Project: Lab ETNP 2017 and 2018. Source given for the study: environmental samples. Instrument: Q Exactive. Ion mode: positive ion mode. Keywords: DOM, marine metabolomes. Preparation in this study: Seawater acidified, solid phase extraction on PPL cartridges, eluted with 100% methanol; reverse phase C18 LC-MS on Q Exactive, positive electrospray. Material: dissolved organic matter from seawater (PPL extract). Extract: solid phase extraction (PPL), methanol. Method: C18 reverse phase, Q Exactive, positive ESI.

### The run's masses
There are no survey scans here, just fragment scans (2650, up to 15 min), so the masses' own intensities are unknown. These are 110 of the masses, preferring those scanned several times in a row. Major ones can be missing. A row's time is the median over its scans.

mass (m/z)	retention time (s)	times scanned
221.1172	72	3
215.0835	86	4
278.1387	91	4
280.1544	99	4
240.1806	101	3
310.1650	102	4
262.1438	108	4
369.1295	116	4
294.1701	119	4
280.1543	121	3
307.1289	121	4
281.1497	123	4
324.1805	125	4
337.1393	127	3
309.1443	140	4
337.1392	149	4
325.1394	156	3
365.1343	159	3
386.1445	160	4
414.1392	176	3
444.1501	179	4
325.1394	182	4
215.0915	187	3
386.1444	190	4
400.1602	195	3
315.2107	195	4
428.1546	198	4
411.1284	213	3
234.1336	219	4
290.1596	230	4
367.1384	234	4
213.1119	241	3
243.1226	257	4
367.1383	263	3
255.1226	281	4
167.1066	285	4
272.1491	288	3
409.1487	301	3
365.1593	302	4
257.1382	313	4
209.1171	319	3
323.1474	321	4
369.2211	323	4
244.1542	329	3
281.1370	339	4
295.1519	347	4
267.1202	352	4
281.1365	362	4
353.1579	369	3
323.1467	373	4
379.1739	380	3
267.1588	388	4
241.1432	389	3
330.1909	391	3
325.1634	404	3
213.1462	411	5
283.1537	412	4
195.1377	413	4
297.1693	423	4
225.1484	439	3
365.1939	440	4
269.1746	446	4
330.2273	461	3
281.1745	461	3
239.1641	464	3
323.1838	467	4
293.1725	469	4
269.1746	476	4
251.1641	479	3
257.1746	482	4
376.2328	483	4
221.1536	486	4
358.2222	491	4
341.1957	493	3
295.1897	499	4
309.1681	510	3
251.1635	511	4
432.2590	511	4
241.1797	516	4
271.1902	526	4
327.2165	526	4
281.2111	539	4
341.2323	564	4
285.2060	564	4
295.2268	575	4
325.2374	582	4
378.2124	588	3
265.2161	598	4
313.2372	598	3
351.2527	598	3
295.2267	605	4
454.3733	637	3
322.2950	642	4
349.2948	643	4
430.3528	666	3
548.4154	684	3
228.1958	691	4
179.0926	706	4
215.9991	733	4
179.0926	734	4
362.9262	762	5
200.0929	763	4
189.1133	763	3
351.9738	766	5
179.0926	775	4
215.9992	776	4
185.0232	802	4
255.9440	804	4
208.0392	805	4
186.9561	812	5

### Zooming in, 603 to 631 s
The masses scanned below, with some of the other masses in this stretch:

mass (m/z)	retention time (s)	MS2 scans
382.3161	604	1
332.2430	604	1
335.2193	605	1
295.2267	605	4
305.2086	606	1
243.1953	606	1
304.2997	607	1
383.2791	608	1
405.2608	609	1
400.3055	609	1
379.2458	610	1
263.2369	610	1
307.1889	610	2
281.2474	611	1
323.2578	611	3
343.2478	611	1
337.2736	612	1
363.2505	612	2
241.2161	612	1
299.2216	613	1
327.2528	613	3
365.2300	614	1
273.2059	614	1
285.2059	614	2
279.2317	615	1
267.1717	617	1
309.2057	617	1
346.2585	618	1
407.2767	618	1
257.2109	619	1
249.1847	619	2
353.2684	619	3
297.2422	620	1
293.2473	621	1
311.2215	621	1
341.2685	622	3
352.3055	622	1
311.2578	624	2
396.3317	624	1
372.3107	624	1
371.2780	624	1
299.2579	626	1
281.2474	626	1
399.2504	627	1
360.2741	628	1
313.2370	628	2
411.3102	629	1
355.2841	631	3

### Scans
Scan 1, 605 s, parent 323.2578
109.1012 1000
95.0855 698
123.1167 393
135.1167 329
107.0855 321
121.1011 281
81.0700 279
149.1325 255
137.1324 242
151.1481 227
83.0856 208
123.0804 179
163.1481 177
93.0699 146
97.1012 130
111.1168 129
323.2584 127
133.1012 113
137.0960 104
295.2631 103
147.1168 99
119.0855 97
The ion is C20H35O3+.
Peaks: m/z 323.2584 C20H35O3+ precursor; m/z 295.2631 C19H35O2+ loss of CO; m/z 163.1481 C12H19+; m/z 151.1481 C11H19+; m/z 149.1325 C11H17+; m/z 147.1168 C11H15+; m/z 137.1324 C10H17+; m/z 135.1167 C10H15+; m/z 119.0855 C9H11+; m/z 111.1168 C8H15+; m/z 109.1012 C8H13+; m/z 107.0855 C8H11+; m/z 97.1012 C7H13+; m/z 95.0855 C7H11+; m/z 93.0699 C7H9+; m/z 83.0856 C6H11+; m/z 81.0700 C6H9+

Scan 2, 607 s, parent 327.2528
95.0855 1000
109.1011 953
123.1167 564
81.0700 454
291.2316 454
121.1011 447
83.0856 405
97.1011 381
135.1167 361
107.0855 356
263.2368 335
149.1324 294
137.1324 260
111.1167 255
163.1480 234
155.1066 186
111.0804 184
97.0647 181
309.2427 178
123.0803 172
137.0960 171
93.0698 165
The ion is C19H35O4+.
Peaks: m/z 309.2427 C19H33O3+ loss of H2O; m/z 291.2316 C19H31O2+ loss of 2 H2O; m/z 263.2368 C18H31O+ loss of CH2O2 + H2O; m/z 163.1480 C12H19+; m/z 155.1066 C9H15O2+; m/z 149.1324 C11H17+; m/z 137.1324 C10H17+; m/z 135.1167 C10H15+; m/z 111.1167 C8H15+; m/z 111.0804 C7H11O+; m/z 109.1011 C8H13+; m/z 107.0855 C8H11+; m/z 97.1011 C7H13+; m/z 97.0647 C6H9O+; m/z 95.0855 C7H11+; m/z 93.0698 C7H9+; m/z 83.0856 C6H11+; m/z 81.0700 C6H9+

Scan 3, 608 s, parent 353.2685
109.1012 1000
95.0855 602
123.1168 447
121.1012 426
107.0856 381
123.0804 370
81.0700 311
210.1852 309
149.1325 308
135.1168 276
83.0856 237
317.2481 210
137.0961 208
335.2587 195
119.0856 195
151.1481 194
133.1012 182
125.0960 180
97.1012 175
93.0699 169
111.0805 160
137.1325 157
Level 3: related to FA 20:2, with +CO2 (+43.9898 Da). Formula C21H36O4, [M+H]+. The link is tentative.
Peaks: m/z 335.2587 C21H35O3+ loss of H2O; m/z 317.2481 C21H33O2+ loss of 2 H2O; m/z 151.1481 C11H19+; m/z 149.1325 C11H17+; m/z 137.1325 C10H17+; m/z 135.1168 C10H15+; m/z 119.0856 C9H11+; m/z 111.0805 C7H11O+; m/z 109.1012 C8H13+; m/z 107.0856 C8H11+; m/z 97.1012 C7H13+; m/z 95.0855 C7H11+; m/z 93.0699 C7H9+; m/z 83.0856 C6H11+; m/z 81.0700 C6H9+

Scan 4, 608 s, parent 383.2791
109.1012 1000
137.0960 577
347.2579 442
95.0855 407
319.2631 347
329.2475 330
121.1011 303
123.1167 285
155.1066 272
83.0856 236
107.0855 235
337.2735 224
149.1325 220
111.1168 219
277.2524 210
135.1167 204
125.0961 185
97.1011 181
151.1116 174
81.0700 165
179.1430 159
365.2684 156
The ion is C22H39O5+.
Peaks: m/z 365.2684 C22H37O4+ loss of H2O; m/z 347.2579 C22H35O3+ loss of 2 H2O; m/z 337.2735 C21H37O3+ loss of CH2O2; m/z 329.2475 C22H33O2+ loss of 3 H2O; m/z 319.2631 C21H35O2+ loss of CH2O2 + H2O; m/z 277.2524 C19H33O+; m/z 179.1430 C12H19O+; m/z 155.1066 C9H15O2+; m/z 151.1116 C10H15O+; m/z 149.1325 C11H17+; m/z 135.1167 C10H15+; m/z 125.0961 C8H13O+; m/z 111.1168 C8H15+; m/z 109.1012 C8H13+; m/z 107.0855 C8H11+; m/z 97.1011 C7H13+; m/z 95.0855 C7H11+; m/z 83.0856 C6H11+; m/z 81.0700 C6H9+

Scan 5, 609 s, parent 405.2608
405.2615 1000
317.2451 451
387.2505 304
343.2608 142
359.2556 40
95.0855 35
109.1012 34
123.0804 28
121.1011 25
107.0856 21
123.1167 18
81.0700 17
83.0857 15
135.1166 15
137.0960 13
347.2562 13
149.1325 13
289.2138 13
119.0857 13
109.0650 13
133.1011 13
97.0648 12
C22H38NaO5+; most likely C22H38O5 as [M+Na]+. No structure assigned.
Peaks: m/z 405.2615 C22H38NaO5+ precursor; m/z 387.2505 C22H36NaO4+ loss of H2O; m/z 359.2556 C21H36NaO3+ loss of CH2O2; m/z 343.2608 C21H36NaO2+ loss of CH2O3; m/z 317.2451 C19H34NaO2+ loss of C3H4O3; m/z 109.1012 C8H13+; m/z 107.0856 C8H11+; m/z 95.0855 C7H11+

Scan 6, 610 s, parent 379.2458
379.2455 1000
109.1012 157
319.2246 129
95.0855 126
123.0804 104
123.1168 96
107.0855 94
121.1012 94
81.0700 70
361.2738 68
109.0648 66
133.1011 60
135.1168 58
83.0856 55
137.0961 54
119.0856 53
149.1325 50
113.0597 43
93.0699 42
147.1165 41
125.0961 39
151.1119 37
C20H36NaO5+; most likely C20H36O5 as [M+Na]+. No structure assigned.
Peaks: m/z 379.2455 C20H36NaO5+ precursor; m/z 319.2246 C18H32NaO3+ loss of C2H4O2; m/z 151.1119 C10H15O+; m/z 149.1325 C11H17+; m/z 147.1165 C11H15+; m/z 135.1168 C10H15+; m/z 125.0961 C8H13O+; m/z 119.0856 C9H11+; m/z 113.0597 C6H9O2+; m/z 109.1012 C8H13+; m/z 109.0648 C7H9O+; m/z 107.0855 C8H11+; m/z 95.0855 C7H11+; m/z 93.0699 C7H9+; m/z 83.0856 C6H11+; m/z 81.0700 C6H9+

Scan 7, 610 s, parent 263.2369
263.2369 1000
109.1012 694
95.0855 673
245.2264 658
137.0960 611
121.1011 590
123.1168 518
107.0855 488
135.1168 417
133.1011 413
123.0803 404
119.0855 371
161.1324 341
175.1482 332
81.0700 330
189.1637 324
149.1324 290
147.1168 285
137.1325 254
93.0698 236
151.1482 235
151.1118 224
The ion is C18H31O+. Likely class: Fatty Acyls.
Peaks: m/z 263.2369 C18H31O+ precursor; m/z 245.2264 C18H29+ loss of H2O; m/z 189.1637 C14H21+ loss of C4H10O; m/z 175.1482 C13H19+ loss of C5H12O; m/z 161.1324 C12H17+; m/z 151.1482 C11H19+; m/z 151.1118 C10H15O+; m/z 149.1324 C11H17+; m/z 147.1168 C11H15+; m/z 137.1325 C10H17+; m/z 135.1168 C10H15+; m/z 119.0855 C9H11+; m/z 109.1012 C8H13+; m/z 107.0855 C8H11+; m/z 95.0855 C7H11+; m/z 93.0698 C7H9+; m/z 81.0700 C6H9+

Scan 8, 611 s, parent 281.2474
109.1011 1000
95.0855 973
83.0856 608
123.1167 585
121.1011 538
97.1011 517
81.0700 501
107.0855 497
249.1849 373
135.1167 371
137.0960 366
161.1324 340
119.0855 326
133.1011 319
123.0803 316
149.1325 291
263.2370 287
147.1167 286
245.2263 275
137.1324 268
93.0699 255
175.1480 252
The ion is C18H33O2+. Likely class: Fatty Acyls.
Peaks: m/z 263.2370 C18H31O+ loss of H2O; m/z 245.2263 C18H29+ loss of 2 H2O; m/z 149.1325 C11H17+; m/z 147.1167 C11H15+; m/z 137.1324 C10H17+; m/z 135.1167 C10H15+; m/z 119.0855 C9H11+; m/z 109.1011 C8H13+; m/z 107.0855 C8H11+; m/z 97.1011 C7H13+; m/z 95.0855 C7H11+; m/z 93.0699 C7H9+; m/z 83.0856 C6H11+; m/z 81.0700 C6H9+

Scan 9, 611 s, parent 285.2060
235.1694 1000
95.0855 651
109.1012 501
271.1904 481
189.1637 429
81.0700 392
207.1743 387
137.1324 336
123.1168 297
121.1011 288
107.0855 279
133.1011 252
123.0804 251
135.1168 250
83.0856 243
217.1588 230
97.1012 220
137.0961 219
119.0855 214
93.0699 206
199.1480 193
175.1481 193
C16H29O4+; most likely C16H28O4 as [M+H]+. No structure assigned.
Peaks: m/z 271.1904 C15H27O4+ loss of CH2; m/z 235.1694 C15H23O2+; m/z 217.1588 C15H21O+; m/z 207.1743 C14H23O+ loss of C2H6O3; m/z 199.1480 C15H19+; m/z 189.1637 C14H21+; m/z 175.1481 C13H19+; m/z 137.1324 C10H17+; m/z 135.1168 C10H15+; m/z 119.0855 C9H11+; m/z 109.1012 C8H13+; m/z 107.0855 C8H11+; m/z 97.1012 C7H13+; m/z 95.0855 C7H11+; m/z 93.0699 C7H9+; m/z 83.0856 C6H11+; m/z 81.0700 C6H9+

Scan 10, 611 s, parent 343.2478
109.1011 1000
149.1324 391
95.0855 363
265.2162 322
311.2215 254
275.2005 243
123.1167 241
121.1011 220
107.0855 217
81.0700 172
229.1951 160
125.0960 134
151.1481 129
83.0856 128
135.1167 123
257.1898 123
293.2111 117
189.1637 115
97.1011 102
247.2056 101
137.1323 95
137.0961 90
C19H35O5+; most likely C19H34O5 as [M+H]+. No structure assigned.
Peaks: m/z 311.2215 C18H31O4+ loss of CH4O; m/z 293.2111 C18H29O3+; m/z 275.2005 C18H27O2+; m/z 265.2162 C17H29O2+ loss of C2H6O3; m/z 257.1898 C18H25O+; m/z 247.2056 C17H27O+; m/z 229.1951 C17H25+; m/z 151.1481 C11H19+; m/z 149.1324 C11H17+; m/z 137.1323 C10H17+; m/z 135.1167 C10H15+; m/z 125.0960 C8H13O+; m/z 109.1011 C8H13+; m/z 107.0855 C8H11+; m/z 97.1011 C7H13+; m/z 95.0855 C7H11+; m/z 83.0856 C6H11+; m/z 81.0700 C6H9+

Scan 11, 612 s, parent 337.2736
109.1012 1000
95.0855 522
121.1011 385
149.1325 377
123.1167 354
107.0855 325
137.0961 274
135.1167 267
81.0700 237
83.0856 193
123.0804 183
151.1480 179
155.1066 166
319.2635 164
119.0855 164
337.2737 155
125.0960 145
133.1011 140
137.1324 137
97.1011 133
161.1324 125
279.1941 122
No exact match. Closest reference: MG 16:1 ([M+H-H2O]+ 311.2581), shifted by +26.0157 (+C2H2). That gives C21H37O3+. Likely change: C2H2 more (two carbons and a double bond). The formula is firmer than the structure.
Peaks: m/z 337.2737 C21H37O3+ precursor; m/z 161.1324 C12H17+; m/z 155.1066 C9H15O2+; m/z 151.1480 C11H19+; m/z 149.1325 C11H17+; m/z 137.1324 C10H17+; m/z 135.1167 C10H15+; m/z 125.0960 C8H13O+; m/z 119.0855 C9H11+; m/z 109.1012 C8H13+; m/z 107.0855 C8H11+; m/z 97.1011 C7H13+; m/z 95.0855 C7H11+; m/z 83.0856 C6H11+; m/z 81.0700 C6H9+

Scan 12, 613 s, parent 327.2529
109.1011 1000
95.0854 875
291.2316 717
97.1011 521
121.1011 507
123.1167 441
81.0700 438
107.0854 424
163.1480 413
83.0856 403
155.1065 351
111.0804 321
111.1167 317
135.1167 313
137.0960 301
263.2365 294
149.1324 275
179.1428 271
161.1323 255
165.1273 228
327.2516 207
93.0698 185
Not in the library, but it fragments like FA 18:2 offset by +46.0055 = +CH2O2. Likely C19H34O4, observed as [M+H]+. The formula is firmer than the structure.
Peaks: m/z 327.2516 C19H35O4+ precursor; m/z 291.2316 C19H31O2+ loss of 2 H2O; m/z 263.2365 C18H31O+ loss of CH2O2 + H2O; m/z 179.1428 C12H19O+; m/z 165.1273 C11H17O+; m/z 163.1480 C12H19+; m/z 161.1323 C12H17+; m/z 155.1065 C9H15O2+; m/z 149.1324 C11H17+; m/z 135.1167 C10H15+; m/z 111.1167 C8H15+; m/z 111.0804 C7H11O+; m/z 109.1011 C8H13+; m/z 107.0854 C8H11+; m/z 97.1011 C7H13+; m/z 95.0854 C7H11+; m/z 93.0698 C7H9+; m/z 83.0856 C6H11+; m/z 81.0700 C6H9+

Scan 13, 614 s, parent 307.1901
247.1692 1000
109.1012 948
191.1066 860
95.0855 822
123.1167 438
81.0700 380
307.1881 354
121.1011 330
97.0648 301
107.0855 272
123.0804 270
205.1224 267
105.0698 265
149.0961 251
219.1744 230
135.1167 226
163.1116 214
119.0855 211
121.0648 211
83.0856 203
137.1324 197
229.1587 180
Elutes with scan 9, and together they fit one molecule, C16H28O4, as [M+H]+ there and [M+Na]+ here. Without that clue: The ion is C18H27O4+.
Peaks: m/z 307.1881 C18H27O4+ precursor; m/z 247.1692 C16H23O2+ loss of C2H4O2; m/z 229.1587 C16H21O+ loss of C2H6O3; m/z 219.1744 C15H23O+ loss of C3H4O3; m/z 205.1224 C13H17O2+; m/z 191.1066 C12H15O2+; m/z 163.1116 C11H15O+; m/z 149.0961 C10H13O+; m/z 137.1324 C10H17+; m/z 135.1167 C10H15+; m/z 121.0648 C8H9O+; m/z 119.0855 C9H11+; m/z 109.1012 C8H13+; m/z 107.0855 C8H11+; m/z 105.0698 C8H9+; m/z 97.0648 C6H9O+; m/z 95.0855 C7H11+; m/z 83.0856 C6H11+; m/z 81.0700 C6H9+

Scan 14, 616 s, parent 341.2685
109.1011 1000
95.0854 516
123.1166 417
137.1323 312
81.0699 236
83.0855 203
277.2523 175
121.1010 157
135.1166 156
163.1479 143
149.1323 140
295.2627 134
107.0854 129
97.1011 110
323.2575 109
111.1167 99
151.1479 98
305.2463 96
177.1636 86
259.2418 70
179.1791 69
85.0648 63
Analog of FA 20:2; mass difference +31.9898, +O2. Formula C20H36O4, [M+H]+. Treat the relationship as a lead only.
Peaks: m/z 323.2575 C20H35O3+ loss of H2O; m/z 177.1636 C13H21+; m/z 163.1479 C12H19+; m/z 151.1479 C11H19+; m/z 149.1323 C11H17+; m/z 137.1323 C10H17+; m/z 135.1166 C10H15+; m/z 111.1167 C8H15+; m/z 109.1011 C8H13+; m/z 107.0854 C8H11+; m/z 97.1011 C7H13+; m/z 95.0854 C7H11+; m/z 85.0648 C5H9O+; m/z 83.0855 C6H11+; m/z 81.0699 C6H9+

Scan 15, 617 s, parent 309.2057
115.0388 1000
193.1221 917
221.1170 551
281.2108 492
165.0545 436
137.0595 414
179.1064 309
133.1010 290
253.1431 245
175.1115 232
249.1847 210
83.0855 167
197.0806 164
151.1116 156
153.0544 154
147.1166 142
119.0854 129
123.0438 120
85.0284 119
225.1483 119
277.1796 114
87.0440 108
The ion is C18H29O4+.
Peaks: m/z 281.2108 C17H29O3+ loss of CO; m/z 277.1796 C17H25O3+ loss of CH4O; m/z 253.1431 C14H21O4+ loss of C4H8; m/z 249.1847 C16H25O2+ loss of C2H4O2; m/z 225.1483 C13H21O3+ loss of C5H8O; m/z 221.1170 C13H17O3+ loss of C5H12O; m/z 197.0806 C10H13O4+; m/z 193.1221 C12H17O2+; m/z 179.1064 C11H15O2+; m/z 175.1115 C12H15O+; m/z 165.0545 C9H9O3+; m/z 153.0544 C8H9O3+; m/z 151.1116 C10H15O+; m/z 147.1166 C11H15+; m/z 137.0595 C8H9O2+; m/z 123.0438 C7H7O2+; m/z 119.0854 C9H11+; m/z 115.0388 C5H7O3+; m/z 87.0440 C4H7O2+; m/z 85.0284 C4H5O2+; m/z 83.0855 C6H11+

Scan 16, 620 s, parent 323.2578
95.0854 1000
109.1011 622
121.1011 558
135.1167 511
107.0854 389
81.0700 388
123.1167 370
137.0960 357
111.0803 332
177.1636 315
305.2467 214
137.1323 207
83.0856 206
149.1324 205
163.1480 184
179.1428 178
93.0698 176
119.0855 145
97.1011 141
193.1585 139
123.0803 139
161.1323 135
The ion is C20H35O3+.
Peaks: m/z 305.2467 C20H33O2+ loss of H2O; m/z 193.1585 C13H21O+; m/z 179.1428 C12H19O+; m/z 177.1636 C13H21+; m/z 163.1480 C12H19+; m/z 161.1323 C12H17+; m/z 149.1324 C11H17+; m/z 137.1323 C10H17+; m/z 135.1167 C10H15+; m/z 119.0855 C9H11+; m/z 111.0803 C7H11O+; m/z 109.1011 C8H13+; m/z 107.0854 C8H11+; m/z 97.1011 C7H13+; m/z 95.0854 C7H11+; m/z 93.0698 C7H9+; m/z 83.0856 C6H11+; m/z 81.0700 C6H9+

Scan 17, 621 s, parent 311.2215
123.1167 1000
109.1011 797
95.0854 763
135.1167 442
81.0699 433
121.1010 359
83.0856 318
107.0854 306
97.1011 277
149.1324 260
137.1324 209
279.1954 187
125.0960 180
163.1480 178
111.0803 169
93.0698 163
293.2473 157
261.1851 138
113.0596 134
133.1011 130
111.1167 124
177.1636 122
The ion is C18H31O4+.
Peaks: m/z 279.1954 C17H27O3+ loss of CH4O; m/z 261.1851 C17H25O2+; m/z 177.1636 C13H21+; m/z 163.1480 C12H19+; m/z 149.1324 C11H17+; m/z 137.1324 C10H17+; m/z 135.1167 C10H15+; m/z 125.0960 C8H13O+; m/z 113.0596 C6H9O2+; m/z 111.1167 C8H15+; m/z 111.0803 C7H11O+; m/z 109.1011 C8H13+; m/z 107.0854 C8H11+; m/z 97.1011 C7H13+; m/z 95.0854 C7H11+; m/z 93.0698 C7H9+; m/z 83.0856 C6H11+; m/z 81.0699 C6H9+

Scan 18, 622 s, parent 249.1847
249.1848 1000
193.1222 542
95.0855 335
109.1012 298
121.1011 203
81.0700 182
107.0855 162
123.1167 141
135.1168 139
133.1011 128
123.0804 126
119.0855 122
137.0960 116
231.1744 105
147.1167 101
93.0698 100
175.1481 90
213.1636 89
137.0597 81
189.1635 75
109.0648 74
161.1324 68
Comes out with scan 9, and the two masses fit one molecule, C16H28O4, as [M+H]+ there and [M+H-2H2O]+ here. So this ion is probably C16H25O2+.
Peaks: m/z 249.1848 C16H25O2+ precursor; m/z 231.1744 C16H23O+ loss of H2O; m/z 213.1636 C16H21+ loss of 2 H2O; m/z 193.1222 C12H17O2+ loss of C4H8; m/z 189.1635 C14H21+ loss of C2H4O2; m/z 175.1481 C13H19+ loss of C3H6O2; m/z 161.1324 C12H17+ loss of C4H8O2; m/z 147.1167 C11H15+; m/z 137.0597 C8H9O2+; m/z 135.1168 C10H15+; m/z 119.0855 C9H11+; m/z 109.1012 C8H13+; m/z 109.0648 C7H9O+; m/z 107.0855 C8H11+; m/z 95.0855 C7H11+; m/z 93.0698 C7H9+; m/z 81.0700 C6H9+

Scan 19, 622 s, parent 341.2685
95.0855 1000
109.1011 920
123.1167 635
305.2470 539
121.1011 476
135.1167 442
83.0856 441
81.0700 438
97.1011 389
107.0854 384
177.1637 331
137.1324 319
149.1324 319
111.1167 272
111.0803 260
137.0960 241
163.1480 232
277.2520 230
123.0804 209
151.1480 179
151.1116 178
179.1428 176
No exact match. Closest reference: FA 20:2 ([M+H]+ 309.2788), shifted by +31.9898 (+O2). That gives C20H36O4 ([M+H]+). The scaffold is a hypothesis.
Peaks: m/z 305.2470 C20H33O2+ loss of 2 H2O; m/z 177.1637 C13H21+; m/z 163.1480 C12H19+; m/z 151.1480 C11H19+; m/z 151.1116 C10H15O+; m/z 149.1324 C11H17+; m/z 137.1324 C10H17+; m/z 135.1167 C10H15+; m/z 111.1167 C8H15+; m/z 111.0803 C7H11O+; m/z 109.1011 C8H13+; m/z 107.0854 C8H11+; m/z 97.1011 C7H13+; m/z 95.0855 C7H11+; m/z 83.0856 C6H11+; m/z 81.0700 C6H9+

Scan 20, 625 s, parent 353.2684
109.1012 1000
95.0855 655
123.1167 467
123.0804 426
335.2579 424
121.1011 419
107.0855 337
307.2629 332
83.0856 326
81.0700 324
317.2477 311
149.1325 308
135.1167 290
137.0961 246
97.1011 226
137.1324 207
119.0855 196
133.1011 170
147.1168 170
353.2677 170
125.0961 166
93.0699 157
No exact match. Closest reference: bempedoic acid, CC(C)(CCCCCC(O)CCCCCC(C)(C)C(=O)O)C(=O)O ([M+H-2H2O]+ 309.2424), shifted by +44.0262 (+C2H4O). Ion formula C21H37O4+. The link is tentative.
Peaks: m/z 353.2677 C21H37O4+ precursor; m/z 335.2579 C21H35O3+ loss of H2O; m/z 317.2477 C21H33O2+ loss of 2 H2O; m/z 307.2629 C20H35O2+ loss of CH2O2; m/z 149.1325 C11H17+; m/z 147.1168 C11H15+; m/z 137.1324 C10H17+; m/z 135.1167 C10H15+; m/z 125.0961 C8H13O+; m/z 119.0855 C9H11+; m/z 109.1012 C8H13+; m/z 107.0855 C8H11+; m/z 97.1011 C7H13+; m/z 95.0855 C7H11+; m/z 93.0699 C7H9+; m/z 83.0856 C6H11+; m/z 81.0700 C6H9+

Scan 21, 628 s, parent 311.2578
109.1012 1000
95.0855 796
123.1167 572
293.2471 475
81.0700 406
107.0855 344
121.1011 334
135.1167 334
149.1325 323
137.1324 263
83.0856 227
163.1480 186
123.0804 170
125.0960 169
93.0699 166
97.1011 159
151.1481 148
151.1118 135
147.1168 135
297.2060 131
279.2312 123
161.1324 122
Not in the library, but it fragments like FA 20:2 offset by +1.9793 = +O -CH2. That gives C19H34O3 ([M+H]+). The scaffold is a hypothesis.
Peaks: m/z 293.2471 C19H33O2+ loss of H2O; m/z 163.1480 C12H19+; m/z 161.1324 C12H17+; m/z 151.1481 C11H19+; m/z 151.1118 C10H15O+; m/z 149.1325 C11H17+; m/z 147.1168 C11H15+; m/z 137.1324 C10H17+; m/z 135.1167 C10H15+; m/z 125.0960 C8H13O+; m/z 109.1012 C8H13+; m/z 107.0855 C8H11+; m/z 97.1011 C7H13+; m/z 95.0855 C7H11+; m/z 93.0699 C7H9+; m/z 83.0856 C6H11+; m/z 81.0700 C6H9+

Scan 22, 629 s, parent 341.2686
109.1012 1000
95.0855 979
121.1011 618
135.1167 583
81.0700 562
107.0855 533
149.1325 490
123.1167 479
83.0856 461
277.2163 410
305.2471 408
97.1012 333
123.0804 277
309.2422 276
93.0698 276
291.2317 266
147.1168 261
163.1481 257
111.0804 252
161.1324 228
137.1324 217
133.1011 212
The ion is C20H37O4+.
Peaks: m/z 309.2422 C19H33O3+ loss of CH4O; m/z 305.2471 C20H33O2+ loss of 2 H2O; m/z 291.2317 C19H31O2+; m/z 277.2163 C18H29O2+; m/z 163.1481 C12H19+; m/z 161.1324 C12H17+; m/z 149.1325 C11H17+; m/z 147.1168 C11H15+; m/z 137.1324 C10H17+; m/z 135.1167 C10H15+; m/z 111.0804 C7H11O+; m/z 109.1012 C8H13+; m/z 107.0855 C8H11+; m/z 97.1012 C7H13+; m/z 95.0855 C7H11+; m/z 93.0698 C7H9+; m/z 83.0856 C6H11+; m/z 81.0700 C6H9+

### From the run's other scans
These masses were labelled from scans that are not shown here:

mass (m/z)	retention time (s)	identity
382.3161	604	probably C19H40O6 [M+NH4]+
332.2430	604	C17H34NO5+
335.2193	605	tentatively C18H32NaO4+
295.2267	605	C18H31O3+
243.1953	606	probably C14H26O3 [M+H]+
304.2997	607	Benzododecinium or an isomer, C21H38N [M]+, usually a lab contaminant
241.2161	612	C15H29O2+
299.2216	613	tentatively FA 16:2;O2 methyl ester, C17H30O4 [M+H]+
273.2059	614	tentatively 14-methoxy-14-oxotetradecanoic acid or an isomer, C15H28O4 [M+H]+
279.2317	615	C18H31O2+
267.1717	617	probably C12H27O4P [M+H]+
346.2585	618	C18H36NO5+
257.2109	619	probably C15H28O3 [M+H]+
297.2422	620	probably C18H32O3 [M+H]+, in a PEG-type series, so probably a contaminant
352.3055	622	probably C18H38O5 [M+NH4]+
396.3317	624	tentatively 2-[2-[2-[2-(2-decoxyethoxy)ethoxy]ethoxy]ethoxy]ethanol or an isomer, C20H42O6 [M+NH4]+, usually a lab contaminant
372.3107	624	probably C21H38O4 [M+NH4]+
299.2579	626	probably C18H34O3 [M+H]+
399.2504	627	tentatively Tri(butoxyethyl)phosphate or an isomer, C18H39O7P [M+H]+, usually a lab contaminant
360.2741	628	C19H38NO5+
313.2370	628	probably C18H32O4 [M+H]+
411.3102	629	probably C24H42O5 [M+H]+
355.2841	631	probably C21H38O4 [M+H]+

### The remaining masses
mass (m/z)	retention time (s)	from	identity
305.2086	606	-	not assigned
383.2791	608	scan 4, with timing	probably [M+H]+ of the molecule that gives 405.2608 (C22H38O5)
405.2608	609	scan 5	probably C22H38O5 [M+Na]+
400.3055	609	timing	probably [M+NH4]+ of the molecule that gives 405.2608 (C22H38O5)
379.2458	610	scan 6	probably C20H36O5 [M+Na]+
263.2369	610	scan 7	C18H31O+
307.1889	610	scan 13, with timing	C18H27O4+, though it may just be [M+Na]+ of the molecule that gives 285.2059 (C16H28O4)
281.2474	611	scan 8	C18H33O2+
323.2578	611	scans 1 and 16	C20H35O3+
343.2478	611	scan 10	probably C19H34O5 [M+H]+
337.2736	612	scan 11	C21H37O3+
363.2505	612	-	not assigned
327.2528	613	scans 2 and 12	probably C19H34O4 [M+H]+
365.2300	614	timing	probably [M+Na]+ of the molecule that gives 343.2478 (C19H34O5)
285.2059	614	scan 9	probably C16H28O4 [M+H]+
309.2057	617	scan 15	C18H29O4+
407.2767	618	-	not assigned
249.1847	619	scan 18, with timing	probably [M+H-2H2O]+ of the molecule that gives 285.2059 (C16H28O4)
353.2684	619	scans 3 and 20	probably C21H36O4 [M+H]+
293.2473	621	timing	probably [M+H-H2O]+ of the molecule that gives 311.2578 (C19H34O3)
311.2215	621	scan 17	C18H31O4+
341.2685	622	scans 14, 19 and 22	probably C20H36O4 [M+H]+, in a PEG-type series, so probably a contaminant
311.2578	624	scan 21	probably C19H34O3 [M+H]+
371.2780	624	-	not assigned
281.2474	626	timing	probably [M+H-H2O]+ of the molecule that gives 299.2579 (C18H34O3)

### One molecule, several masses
- At 609 s, 3 masses probably come from one molecule, C22H38O5: 405.2608 [M+Na]+, 383.2791 [M+H]+ and 400.3055 [M+NH4]+.
- At 611 s, 2 masses probably come from one molecule, C19H34O5: 343.2478 [M+H]+ and 365.2300 [M+Na]+.
- At 614 s, 2 masses probably come from one molecule, C16H28O4: 285.2059 [M+H]+ and 249.1847 [M+H-2H2O]+.
- At 624 s, 2 masses probably come from one molecule, C19H34O3: 311.2578 [M+H]+ and 293.2473 [M+H-H2O]+.
- At 626 s, 2 masses probably come from one molecule, C18H34O3: 299.2579 [M+H]+ and 281.2474 [M+H-H2O]+.